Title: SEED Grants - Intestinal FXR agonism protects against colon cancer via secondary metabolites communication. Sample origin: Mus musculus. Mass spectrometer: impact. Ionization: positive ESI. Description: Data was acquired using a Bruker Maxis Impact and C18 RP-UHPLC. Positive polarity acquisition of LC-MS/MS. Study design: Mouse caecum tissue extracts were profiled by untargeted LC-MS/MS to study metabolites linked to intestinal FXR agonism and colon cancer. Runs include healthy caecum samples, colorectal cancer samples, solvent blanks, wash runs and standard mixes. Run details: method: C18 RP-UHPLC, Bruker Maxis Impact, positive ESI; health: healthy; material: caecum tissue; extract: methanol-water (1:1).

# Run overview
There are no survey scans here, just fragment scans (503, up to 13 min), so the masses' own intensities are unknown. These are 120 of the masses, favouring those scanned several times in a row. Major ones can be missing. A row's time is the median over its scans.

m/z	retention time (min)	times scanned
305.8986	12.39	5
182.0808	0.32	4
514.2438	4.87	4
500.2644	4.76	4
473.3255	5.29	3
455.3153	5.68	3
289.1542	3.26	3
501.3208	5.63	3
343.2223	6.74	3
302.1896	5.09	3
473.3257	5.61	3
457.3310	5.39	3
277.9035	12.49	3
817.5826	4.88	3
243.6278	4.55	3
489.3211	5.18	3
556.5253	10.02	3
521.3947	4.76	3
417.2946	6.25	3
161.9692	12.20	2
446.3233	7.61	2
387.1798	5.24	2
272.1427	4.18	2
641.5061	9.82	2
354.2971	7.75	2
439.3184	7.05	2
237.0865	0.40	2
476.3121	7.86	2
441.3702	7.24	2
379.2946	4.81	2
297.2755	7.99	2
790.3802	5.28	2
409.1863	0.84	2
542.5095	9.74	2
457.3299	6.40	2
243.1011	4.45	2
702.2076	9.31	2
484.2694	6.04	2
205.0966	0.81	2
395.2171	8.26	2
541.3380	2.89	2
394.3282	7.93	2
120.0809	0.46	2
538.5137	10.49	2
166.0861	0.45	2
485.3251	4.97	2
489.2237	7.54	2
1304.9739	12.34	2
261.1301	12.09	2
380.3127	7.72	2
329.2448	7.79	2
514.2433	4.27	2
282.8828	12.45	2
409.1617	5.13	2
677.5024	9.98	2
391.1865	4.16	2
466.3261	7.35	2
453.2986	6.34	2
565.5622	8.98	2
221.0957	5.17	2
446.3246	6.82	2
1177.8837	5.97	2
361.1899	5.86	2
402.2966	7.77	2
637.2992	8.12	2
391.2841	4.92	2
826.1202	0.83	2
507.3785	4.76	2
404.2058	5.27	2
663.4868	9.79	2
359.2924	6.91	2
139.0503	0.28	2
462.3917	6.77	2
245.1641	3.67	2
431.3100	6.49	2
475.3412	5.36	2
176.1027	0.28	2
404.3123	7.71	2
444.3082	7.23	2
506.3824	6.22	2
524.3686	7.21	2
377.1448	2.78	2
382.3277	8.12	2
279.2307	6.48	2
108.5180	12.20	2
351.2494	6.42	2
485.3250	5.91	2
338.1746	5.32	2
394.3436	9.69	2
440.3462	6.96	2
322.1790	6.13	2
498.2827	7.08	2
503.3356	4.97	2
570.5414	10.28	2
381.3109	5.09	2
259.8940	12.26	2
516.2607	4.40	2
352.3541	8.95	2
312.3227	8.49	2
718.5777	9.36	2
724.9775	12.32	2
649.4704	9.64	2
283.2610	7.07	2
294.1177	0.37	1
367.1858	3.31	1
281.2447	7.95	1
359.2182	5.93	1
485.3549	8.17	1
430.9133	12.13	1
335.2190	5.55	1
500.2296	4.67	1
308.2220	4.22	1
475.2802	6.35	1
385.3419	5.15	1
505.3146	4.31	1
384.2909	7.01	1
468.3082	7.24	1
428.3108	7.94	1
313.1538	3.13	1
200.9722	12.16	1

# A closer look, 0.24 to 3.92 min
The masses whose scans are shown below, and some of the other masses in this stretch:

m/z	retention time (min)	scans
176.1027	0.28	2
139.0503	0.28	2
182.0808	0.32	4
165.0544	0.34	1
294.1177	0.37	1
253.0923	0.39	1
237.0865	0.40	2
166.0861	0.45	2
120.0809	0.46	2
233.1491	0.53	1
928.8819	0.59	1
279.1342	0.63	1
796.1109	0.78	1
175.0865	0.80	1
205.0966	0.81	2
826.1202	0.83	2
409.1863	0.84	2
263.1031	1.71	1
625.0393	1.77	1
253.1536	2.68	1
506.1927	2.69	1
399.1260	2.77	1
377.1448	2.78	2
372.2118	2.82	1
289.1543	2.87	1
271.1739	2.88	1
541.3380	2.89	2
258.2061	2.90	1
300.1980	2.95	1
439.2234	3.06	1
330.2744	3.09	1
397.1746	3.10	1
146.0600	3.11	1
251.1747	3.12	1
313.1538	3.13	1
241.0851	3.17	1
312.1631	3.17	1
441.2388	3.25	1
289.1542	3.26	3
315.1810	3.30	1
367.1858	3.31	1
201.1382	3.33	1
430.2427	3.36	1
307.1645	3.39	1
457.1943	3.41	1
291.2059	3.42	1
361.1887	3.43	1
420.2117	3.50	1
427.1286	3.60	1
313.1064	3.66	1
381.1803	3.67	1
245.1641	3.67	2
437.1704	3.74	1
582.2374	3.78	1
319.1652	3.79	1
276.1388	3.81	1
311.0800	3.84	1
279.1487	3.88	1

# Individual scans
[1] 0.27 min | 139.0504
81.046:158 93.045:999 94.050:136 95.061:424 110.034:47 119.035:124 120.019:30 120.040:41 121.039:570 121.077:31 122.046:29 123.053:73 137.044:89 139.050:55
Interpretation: Level 3: C6H6N2O2 | [M+H]+ | Urocanic acid or isomer | O=C(O)C=Cc1c[nH]cn1. Compound class: Organoheterocyclic compounds > Azoles.
Peaks:
  93.045 = C5H5N2+ loss of CH2O2
  95.061 = C5H7N2+ loss of CO2
  121.039 = C6H5N2O+ loss of H2O

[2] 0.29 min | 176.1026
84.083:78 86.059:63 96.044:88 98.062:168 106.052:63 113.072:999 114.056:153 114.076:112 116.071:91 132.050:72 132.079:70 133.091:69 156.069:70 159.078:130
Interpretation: [M+H]+ of C6H13N3O3, probably Citrulline, NC(=O)NCCCC(N)C(=O)O. Estimated probability 0.76. Class: Carboxylic acids and derivatives.
Structure candidates for C6H13N3O3 [M+H]+, most likely first:
  0.76 Citrulline, NC(=O)NCCCC(N)C(=O)O
  0.24 not listed
Peaks:
  86.059 = C4H8NO+ loss of C2H6N2O2
  96.044 = C5H6NO+
  113.072 = C5H9N2O+ loss of CH5NO2
  114.056 = C5H8NO2+ loss of CH6N2O
  116.071 = C5H10NO2+ (piece *CCCC(N)C(=O)O)

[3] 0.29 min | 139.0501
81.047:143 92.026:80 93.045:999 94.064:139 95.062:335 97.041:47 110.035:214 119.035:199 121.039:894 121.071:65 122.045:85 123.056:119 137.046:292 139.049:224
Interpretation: [M+H]+ of C6H6N2O2, probably Urocanic acid, O=C(O)C=Cc1cnc[nH]1. Estimated probability 0.82. Class: Azoles.
Structure candidates for C6H6N2O2 [M+H]+, most likely first:
  0.82 Urocanic acid, O=C(O)C=Cc1cnc[nH]1
  0.06 2-(1H-pyrimidin-6-ylidene)acetic acid, O=C(O)C=C1C=CN=CN1
  0.12 not listed
Peaks:
  93.045 = C5H5N2+ loss of CH2O2
  97.041 = C4H5N2O+ loss of C2H2O
  121.039 = C6H5N2O+ loss of H2O

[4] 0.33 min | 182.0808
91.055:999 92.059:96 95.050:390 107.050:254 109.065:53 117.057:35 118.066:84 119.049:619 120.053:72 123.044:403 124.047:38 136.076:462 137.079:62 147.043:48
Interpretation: [M+H]+ of Tyrosine (C9H11NO3); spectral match. NC(Cc1ccc(O)cc1)C(=O)O. Compound class: Organic acids and derivatives / Carboxylic acids and derivatives.
Peaks:
  91.055 = C7H7+ benzyl/tropylium
  95.050 = C6H7O+ (piece *c1ccc(O)cc1)
  107.050 = C7H7O+ hydroxybenzyl
  109.065 = C7H9O+ (piece *Cc1ccc(O)cc1)
  119.049 = C8H7O+ loss of CH5NO2
  123.044 = C7H7O2+ loss of C2H5NO
  136.076 = C8H10NO+ tyrosine immonium
  147.043 = C9H7O2+ loss of H2O + NH3

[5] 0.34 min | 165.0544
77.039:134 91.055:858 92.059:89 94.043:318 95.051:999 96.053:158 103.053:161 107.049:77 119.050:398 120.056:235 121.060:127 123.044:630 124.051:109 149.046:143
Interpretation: The ion is C9H9O3+. Estimated probability 1.00.
Peaks:
  77.039 = C6H5+ loss of C3H4O3
  91.055 = C7H7+ loss of C2H2O3
  95.051 = C6H7O+ loss of C3H2O2
  103.053 = C8H7+ loss of CH2O3
  107.049 = C7H7O+ loss of C2H2O2
  119.050 = C8H7O+ loss of CH2O2
  123.044 = C7H7O2+ loss of C2H2O

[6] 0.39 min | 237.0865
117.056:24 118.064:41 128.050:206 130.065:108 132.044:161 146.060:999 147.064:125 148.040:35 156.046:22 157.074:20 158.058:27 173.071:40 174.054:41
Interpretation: C11H13N2O4+; most likely C11H12N2O4 as [M+H]+. No structure assigned. Estimated probability 0.97.
Structure candidates for C11H12N2O4 [M+H]+, most likely first:
  0.31 3-(3-hydroxy-2-oxo-2,3-dihydro-1H-indol-3-yl)-alanine, NC(CC1(O)C(=O)Nc2ccccc21)C(=O)O
  0.11 O=C(O)C1CC2c3ccccc3N(O)C2(O)N1
  0.04 2-amino-3-(3,4-dihydroxyindol-3-yl)propanoic acid, NC(CC1(O)C=Nc2cccc(O)c21)C(=O)O
  0.54 not listed
Peaks:
  118.064 = C8H8N+
  128.050 = C9H6N+
  130.065 = C9H8N+
  132.044 = C8H6NO+
  146.060 = C9H8NO+ loss of C2H5NO3
  174.054 = C10H8NO2+ loss of CH5NO2

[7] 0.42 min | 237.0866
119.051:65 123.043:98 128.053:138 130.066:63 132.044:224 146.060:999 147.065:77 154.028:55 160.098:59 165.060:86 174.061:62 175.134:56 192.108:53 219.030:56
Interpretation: Tentative composition C11H13N2O4+. Estimated probability 0.55.
Peaks:
  119.051 = C8H7O+
  123.043 = C7H7O2+
  130.066 = C9H8N+
  132.044 = C8H6NO+
  146.060 = C9H8NO+ loss of C2H5NO3

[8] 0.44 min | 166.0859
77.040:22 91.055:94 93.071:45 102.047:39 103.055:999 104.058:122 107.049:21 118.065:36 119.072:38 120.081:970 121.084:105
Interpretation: [M+H]+ of C9H11NO2; a weak lead is Phenylalanine, NC(Cc1ccccc1)C(=O)O or something close to it. Estimated probability 0.54.
Structure candidates for C9H11NO2 [M+H]+, most likely first:
  0.36 Phenylalanine, NC(Cc1ccccc1)C(=O)O
  0.64 not listed
Peaks:
  91.055 = C7H7+ loss of C2H5NO2
  93.071 = C7H9+ loss of C2H3NO2
  103.055 = C8H7+ loss of CH5NO2
  120.081 = C8H10N+ loss of CH2O2

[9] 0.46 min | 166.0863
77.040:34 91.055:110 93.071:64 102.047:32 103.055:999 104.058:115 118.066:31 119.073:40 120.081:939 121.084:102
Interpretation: [M+H]+ of Phenylalanine (C9H11NO2); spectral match. c1cccc(CC(N)C(=O)O)c1. Compound class: Carboxylic acids and derivatives.
Peaks:
  91.055 = C7H7+ benzyl/tropylium
  93.071 = C7H9+ (piece *Cc1ccccc1)
  103.055 = C8H7+ loss of CH5NO2
  120.081 = C8H10N+ phenylalanine immonium

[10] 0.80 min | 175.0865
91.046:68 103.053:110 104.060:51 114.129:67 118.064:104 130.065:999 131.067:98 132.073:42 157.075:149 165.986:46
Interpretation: C10H11N2O+; most likely C10H10N2O as [M+H]+. No structure assigned. Estimated probability 0.97.
Structure candidates for C10H10N2O [M+H]+, most likely first:
  0.16 2-amino-1-(1H-indol-3-yl)ethanone, NCC(=O)c1c[nH]c2ccccc12
  0.84 not listed
Peaks:
  103.053 = C8H7+ loss of C2H4N2O
  118.064 = C8H8N+ loss of C2H3NO
  130.065 = C9H8N+ loss of CH3NO
  157.075 = C10H9N2+ loss of H2O

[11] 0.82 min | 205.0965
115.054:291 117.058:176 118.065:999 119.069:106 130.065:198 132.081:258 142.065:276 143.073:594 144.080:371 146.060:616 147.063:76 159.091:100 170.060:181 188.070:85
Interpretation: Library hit: Tryptophan; C11H12N2O2; [M+H]+; NC(Cc1c[nH]c2ccccc12)C(=O)O. (Indoles and derivatives).
Peaks:
  115.054 = C9H7+ loss of C2H6N2O2
  118.065 = C8H8N+ (piece *c1c[nH]c2ccccc12)
  130.065 = C9H8N+ indolylmethyl (quinolinium)
  132.081 = C9H10N+ (piece *Cc1c[nH]c2ccccc12)
  142.065 = C10H8N+ loss of CH5NO2
  144.080 = C10H10N+ loss of CH3NO2
  146.060 = C9H8NO+ loss of C2H5NO
  159.091 = C10H11N2+ tryptophan immonium
  170.060 = C11H8NO+ loss of H2O + NH3
  188.070 = C11H10NO2+ loss of NH3

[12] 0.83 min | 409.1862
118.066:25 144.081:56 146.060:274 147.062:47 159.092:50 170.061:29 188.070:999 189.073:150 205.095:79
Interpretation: The ion is C22H25N4O4+. Estimated probability 0.99. Class: Indoles and derivatives.
Peaks:
  144.081 = C10H10N+
  146.060 = C9H8NO+
  159.092 = C10H11N2+
  188.070 = C11H10NO2+
  205.095 = C11H13N2O2+

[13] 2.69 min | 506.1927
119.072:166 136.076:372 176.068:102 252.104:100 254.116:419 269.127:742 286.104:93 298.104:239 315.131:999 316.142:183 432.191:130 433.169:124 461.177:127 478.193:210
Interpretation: C27H28N3O7+; most likely C27H27N3O7 as [M+H]+. No structure assigned. Estimated probability 0.95. Class: Carboxylic acids and derivatives.
Structure candidates for C27H27N3O7 [M+H]+, most likely first:
  0.14 NC1Cc2ccc(O)c(c2)Oc2ccc(cc2)CC(C(=O)O)NC(=O)C(Cc2ccc(O)cc2)NC1=O (in silico)
  0.03 NC1Cc2ccc(cc2)Oc2cc(ccc2O)CC(C(=O)O)N=C(O)C(Cc2ccc(O)cc2)N=C1O (in silico)
  0.83 not listed
Peaks:
  119.072 = C5H11O3+
  136.076 = C8H10NO+
  252.104 = C16H14NO2+
  254.116 = C16H16NO2+
  269.127 = C16H17N2O2+
  316.142 = C20H18N3O+
  432.191 = C25H26N3O4+ loss of C2H2O3
  478.193 = C26H28N3O6+ loss of CO

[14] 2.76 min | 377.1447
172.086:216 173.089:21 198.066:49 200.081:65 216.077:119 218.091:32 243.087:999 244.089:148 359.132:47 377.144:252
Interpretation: Riboflavin, C17H20N4O6, [M+H]+, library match (level 2). SMILES Cc1cc2nc3c(=O)[nH]c(=O)nc-3n(CC(O)C(O)C(O)CO)c2cc1C. Class: Organoheterocyclic compounds > Pteridines and derivatives.
Peaks:
  172.086 = C10H10N3+
  198.066 = C11H8N3O+
  200.081 = C11H10N3O+
  359.132 = C17H19N4O5+ loss of H2O
  377.144 = precursor

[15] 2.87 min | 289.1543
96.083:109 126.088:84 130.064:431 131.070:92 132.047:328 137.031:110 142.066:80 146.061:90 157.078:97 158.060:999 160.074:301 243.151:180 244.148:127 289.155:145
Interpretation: C16H21N2O3+; most likely C16H20N2O3 as [M+H]+. No structure assigned. Estimated probability 0.94. Class: Carboxylic acids and derivatives.
Structure candidates for C16H20N2O3 [M+H]+, most likely first:
  0.18 CC(C)CC1NC(C(=O)O)CC12C(=O)Nc1ccccc12 (in silico)
  0.82 not listed
Peaks:
  130.064 = C9H8N+
  142.066 = C10H8N+
  146.061 = C9H8NO+
  158.060 = C10H8NO+
  160.074 = C10H10NO+
  243.151 = C15H19N2O+ loss of CH2O2
  289.155 = precursor

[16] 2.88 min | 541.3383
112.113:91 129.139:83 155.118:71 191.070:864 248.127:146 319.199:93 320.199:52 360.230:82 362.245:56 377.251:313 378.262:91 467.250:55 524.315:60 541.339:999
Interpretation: C30H45N4O5+; most likely C30H44N4O5 as [M+H]+. No structure assigned. Estimated probability 0.85.
Peaks:
  112.113 = C7H14N+
  129.139 = C7H17N2+
  155.118 = C8H15N2O+
  191.070 = C11H11O3+
  248.127 = C14H18NO3+
  377.251 = C20H33N4O3+
  378.262 = C22H36NO4+
  467.250 = C27H35N2O5+ loss of C3H10N2
  524.315 = C30H42N3O5+ loss of NH3
  541.339 = precursor

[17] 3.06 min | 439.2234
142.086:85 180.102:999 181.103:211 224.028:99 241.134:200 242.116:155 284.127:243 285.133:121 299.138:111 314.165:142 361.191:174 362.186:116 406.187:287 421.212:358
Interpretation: Tentative composition C25H31N2O5+. This scan alone may not settle the call. Estimated probability 0.76.
Peaks:
  142.086 = C7H12NO2+
  180.102 = C10H14NO2+
  241.134 = C15H17N2O+
  242.116 = C15H16NO2+
  284.127 = C17H18NO3+
  299.138 = C17H19N2O3+
  361.191 = C23H25N2O2+ loss of C2H6O3
  421.212 = C25H29N2O4+ loss of H2O

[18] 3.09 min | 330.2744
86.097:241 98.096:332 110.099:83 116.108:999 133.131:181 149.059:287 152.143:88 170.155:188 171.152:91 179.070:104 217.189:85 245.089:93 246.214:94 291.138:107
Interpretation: Tentative formulas, best first: C22H36NO+ 0.18. Small ions: 133.131 C6H17N2O+, 98.096 C6H12N+, 86.097 C5H12N+. Possible markers: 86.097 (leucine or isoleucine immonium).

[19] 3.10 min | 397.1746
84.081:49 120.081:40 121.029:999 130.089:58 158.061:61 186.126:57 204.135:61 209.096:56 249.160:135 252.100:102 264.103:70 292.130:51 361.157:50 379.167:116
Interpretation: Tentative composition C22H25N2O5+. Estimated probability 0.74.
Peaks:
  84.081 = C5H10N+
  121.029 = C7H5O2+
  158.061 = C10H8NO+
  186.126 = C13H16N+
  209.096 = C15H13O+
  249.160 = C14H21N2O2+
  252.100 = C16H14NO2+
  264.103 = C17H14NO2+
  361.157 = C22H21N2O3+ loss of 2 H2O
  379.167 = C22H23N2O4+ loss of H2O

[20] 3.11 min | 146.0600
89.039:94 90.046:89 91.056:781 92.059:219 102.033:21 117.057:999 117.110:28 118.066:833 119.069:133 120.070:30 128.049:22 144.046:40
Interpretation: The ion is C9H8NO+. Estimated probability 1.00.
Peaks:
  89.039 = C7H5+ loss of C2H3NO
  91.056 = C7H7+ loss of C2HNO
  118.066 = C8H8N+ loss of CO

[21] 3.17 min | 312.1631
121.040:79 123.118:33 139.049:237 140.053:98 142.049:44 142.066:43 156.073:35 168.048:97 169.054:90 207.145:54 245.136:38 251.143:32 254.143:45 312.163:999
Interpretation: Small ions: 123.118 C9H15+.

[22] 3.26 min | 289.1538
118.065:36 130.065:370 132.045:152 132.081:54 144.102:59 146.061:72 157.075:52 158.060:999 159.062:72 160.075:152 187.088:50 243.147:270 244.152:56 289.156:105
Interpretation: C16H21N2O3+; most likely C16H20N2O3 as [M+H]+. No structure assigned. Estimated probability 0.77. Class: Carboxylic acids and derivatives.
Peaks:
  130.065 = C9H8N+
  132.045 = C8H6NO+
  132.081 = C9H10N+
  144.102 = C7H14NO2+
  146.061 = C9H8NO+
  157.075 = C10H9N2+
  158.060 = C10H8NO+
  160.075 = C10H10NO+
  187.088 = C11H11N2O+
  243.147 = C15H19N2O+ loss of CH2O2
  289.156 = precursor

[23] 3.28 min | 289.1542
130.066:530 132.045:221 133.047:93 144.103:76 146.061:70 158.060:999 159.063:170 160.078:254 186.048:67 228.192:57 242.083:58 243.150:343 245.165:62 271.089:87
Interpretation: C16H21N2O3+; most likely C16H20N2O3 as [M+H]+. No structure assigned. This scan alone may not settle the call. Estimated probability 0.77.
Peaks:
  130.066 = C9H8N+
  132.045 = C8H6NO+
  146.061 = C9H8NO+
  158.060 = C10H8NO+
  243.150 = C15H19N2O+ loss of CH2O2
  245.165 = C15H21N2O+ loss of CO2

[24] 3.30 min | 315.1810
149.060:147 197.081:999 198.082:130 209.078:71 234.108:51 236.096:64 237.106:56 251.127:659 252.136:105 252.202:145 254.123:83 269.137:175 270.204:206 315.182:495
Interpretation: [M+H]+ of C17H22N4O2: Resiquimod, CCOCc1nc2c(=N)[nH]c3ccccc3c2n1CC(C)(C)O. Estimated probability 1.00. Class: Quinolines and derivatives.
Structure candidates for C17H22N4O2 [M+H]+, most likely first:
  1.00 Resiquimod, CCOCc1nc2c(=N)[nH]c3ccccc3c2n1CC(C)(C)O
  0.00 not listed
Peaks:
  149.060 = C9H9O2+
  197.081 = C11H9N4+
  251.127 = C15H15N4+
  269.137 = C15H17N4O+ loss of C2H6O
  315.182 = precursor

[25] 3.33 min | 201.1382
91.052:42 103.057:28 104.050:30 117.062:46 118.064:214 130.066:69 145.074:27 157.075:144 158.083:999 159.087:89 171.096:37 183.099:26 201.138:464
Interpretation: C13H17N2+; most likely C13H16N2 as [M+H]+. No structure assigned. Estimated probability 0.98. Class: Azoles.
Structure candidates for C13H16N2 [M+H]+, most likely first:
  0.46 2-butyl-5-phenyl-1H-imidazole, CCCCc1ncc(-c2ccccc2)[nH]1
  0.04 2-(2-methylpropyl)-5-phenyl-1H-imidazole, CC(C)Cc1ncc(-c2ccccc2)[nH]1
  0.03 2-butan-2-yl-5-phenyl-1H-imidazole, CCC(C)c1ncc(-c2ccccc2)[nH]1
  0.47 not listed
Peaks:
  91.052 = C7H7+
  118.064 = C8H8N+ loss of C5H9N
  130.066 = C9H8N+ loss of C4H9N
  157.075 = C10H9N2+ loss of C3H8
  201.138 = precursor

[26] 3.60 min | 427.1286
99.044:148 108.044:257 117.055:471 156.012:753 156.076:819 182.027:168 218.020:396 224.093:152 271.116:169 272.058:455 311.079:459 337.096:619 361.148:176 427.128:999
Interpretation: C17H23N4O7S+; most likely C17H22N4O7S as [M+H]+. No structure assigned. Estimated probability 0.93. Class: Benzene and substituted derivatives.
Peaks:
  99.044 = C5H7O2+
  108.044 = C6H6NO+
  117.055 = C5H9O3+
  156.076 = C6H10N3O2+
  272.058 = C11H14NO5S+
  337.096 = C14H17N4O4S+ loss of C3H6O3
  361.148 = C17H21N4O5+ loss of H2O2S
  427.128 = precursor

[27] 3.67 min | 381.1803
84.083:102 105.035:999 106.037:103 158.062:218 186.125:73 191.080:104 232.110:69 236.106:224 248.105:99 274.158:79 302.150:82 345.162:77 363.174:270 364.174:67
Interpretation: Tentative composition C22H25N2O4+. Estimated probability 0.59.
Peaks:
  105.035 = C7H5O+
  191.080 = C10H11N2O2+
  232.110 = C17H14N+
  236.106 = C16H14NO+
  248.105 = C17H14NO+
  274.158 = C20H20N+
  345.162 = C22H21N2O2+ loss of 2 H2O

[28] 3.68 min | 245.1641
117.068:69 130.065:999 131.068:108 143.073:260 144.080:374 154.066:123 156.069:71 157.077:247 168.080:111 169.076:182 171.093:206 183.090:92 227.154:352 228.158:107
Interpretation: C15H21N2O+; most likely C15H20N2O as [M+H]+. No structure assigned. Estimated probability 0.95.
Peaks:
  117.068 = C9H9+
  130.065 = C9H8N+
  144.080 = C10H10N+
  157.077 = C10H9N2+ loss of C5H12O
  168.080 = C12H10N+
  171.093 = C11H11N2+ loss of C4H10O
  183.090 = C12H11N2+
  227.154 = C15H19N2+ loss of H2O

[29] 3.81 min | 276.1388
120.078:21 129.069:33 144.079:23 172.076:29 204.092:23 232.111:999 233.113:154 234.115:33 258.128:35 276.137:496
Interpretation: The ion is C19H18NO+. Estimated probability 0.98.
Structure candidates for C19H18NO [M]+, most likely first:
  0.11 OCC[n+]1ccc(-c2ccccc2)cc1-c1ccccc1 (in silico)
  0.03 OCC[n+]1cc(-c2ccccc2)cc(-c2ccccc2)c1 (in silico)
  0.86 not listed
Peaks:
  232.111 = C17H14N+ loss of C2H4O
  276.137 = precursor

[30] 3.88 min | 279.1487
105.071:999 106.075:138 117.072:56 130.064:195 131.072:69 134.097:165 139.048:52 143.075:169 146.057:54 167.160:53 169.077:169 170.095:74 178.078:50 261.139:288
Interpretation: Tentative composition C18H19N2O+. Estimated probability 0.53.
Peaks:
  105.071 = C8H9+
  130.064 = C9H8N+
  134.097 = C9H12N+
  170.095 = C12H12N+
  261.139 = C18H17N2+ loss of H2O

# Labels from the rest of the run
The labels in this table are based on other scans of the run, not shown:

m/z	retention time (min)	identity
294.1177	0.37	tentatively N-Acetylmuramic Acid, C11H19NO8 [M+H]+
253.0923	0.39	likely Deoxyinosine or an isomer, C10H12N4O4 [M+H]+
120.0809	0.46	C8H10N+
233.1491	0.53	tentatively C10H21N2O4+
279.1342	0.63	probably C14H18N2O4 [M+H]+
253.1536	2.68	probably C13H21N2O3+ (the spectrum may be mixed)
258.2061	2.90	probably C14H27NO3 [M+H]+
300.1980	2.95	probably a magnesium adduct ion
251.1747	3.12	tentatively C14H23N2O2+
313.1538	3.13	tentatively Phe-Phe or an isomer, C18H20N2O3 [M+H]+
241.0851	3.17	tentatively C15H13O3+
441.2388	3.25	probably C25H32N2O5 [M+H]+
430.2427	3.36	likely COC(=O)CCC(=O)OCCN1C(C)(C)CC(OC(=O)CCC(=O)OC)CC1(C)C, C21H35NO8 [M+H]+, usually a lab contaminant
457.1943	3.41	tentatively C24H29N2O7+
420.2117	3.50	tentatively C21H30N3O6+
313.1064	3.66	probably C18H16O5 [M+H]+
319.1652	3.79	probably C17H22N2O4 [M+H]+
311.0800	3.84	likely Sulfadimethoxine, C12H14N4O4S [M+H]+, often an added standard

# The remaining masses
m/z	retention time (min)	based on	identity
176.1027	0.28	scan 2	likely Citrulline, C6H13N3O3 [M+H]+
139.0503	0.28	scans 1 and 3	likely Urocanic acid, C6H6N2O2 [M+H]+
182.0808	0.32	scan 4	putatively Tyrosine, C9H11NO3 [M+H]+
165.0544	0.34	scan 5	C9H9O3+
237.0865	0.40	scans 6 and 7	probably C11H12N2O4 [M+H]+
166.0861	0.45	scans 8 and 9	putatively Phenylalanine, C9H11NO2 [M+H]+
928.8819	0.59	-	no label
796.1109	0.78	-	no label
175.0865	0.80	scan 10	probably C10H10N2O [M+H]+
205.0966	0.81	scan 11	putatively Tryptophan, C11H12N2O2 [M+H]+
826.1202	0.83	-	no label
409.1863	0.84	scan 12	C22H25N4O4+
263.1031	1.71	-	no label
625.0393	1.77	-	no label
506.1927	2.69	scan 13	probably C27H27N3O7 [M+H]+
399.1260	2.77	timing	probably [M+Na]+ of the molecule that gives 377.1448 (putatively Riboflavin)
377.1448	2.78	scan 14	putatively Riboflavin, C17H20N4O6 [M+H]+
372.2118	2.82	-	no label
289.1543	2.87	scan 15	probably C16H20N2O3 [M+H]+
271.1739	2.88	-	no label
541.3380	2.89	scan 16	probably C30H44N4O5 [M+H]+
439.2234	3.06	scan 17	tentatively C25H31N2O5+
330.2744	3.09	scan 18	no label
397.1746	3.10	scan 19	tentatively C22H25N2O5+
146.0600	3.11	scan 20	C9H8NO+
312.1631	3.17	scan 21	no label
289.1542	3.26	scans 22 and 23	probably C16H20N2O3 [M+H]+
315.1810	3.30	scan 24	Resiquimod, C17H22N4O2 [M+H]+
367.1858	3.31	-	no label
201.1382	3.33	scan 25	probably C13H16N2 [M+H]+
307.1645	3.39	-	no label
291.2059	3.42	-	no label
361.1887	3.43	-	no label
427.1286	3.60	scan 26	probably C17H22N4O7S [M+H]+
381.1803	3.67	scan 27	tentatively C22H25N2O4+
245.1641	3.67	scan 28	probably C15H20N2O [M+H]+
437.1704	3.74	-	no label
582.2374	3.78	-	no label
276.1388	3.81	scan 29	C19H18NO+
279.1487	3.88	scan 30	tentatively C18H19N2O+

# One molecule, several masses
- At 2.78 min, 2 masses probably come from one molecule, putatively Riboflavin (C17H20N4O6): 377.1448 [M+H]+ and 399.1260 [M+Na]+.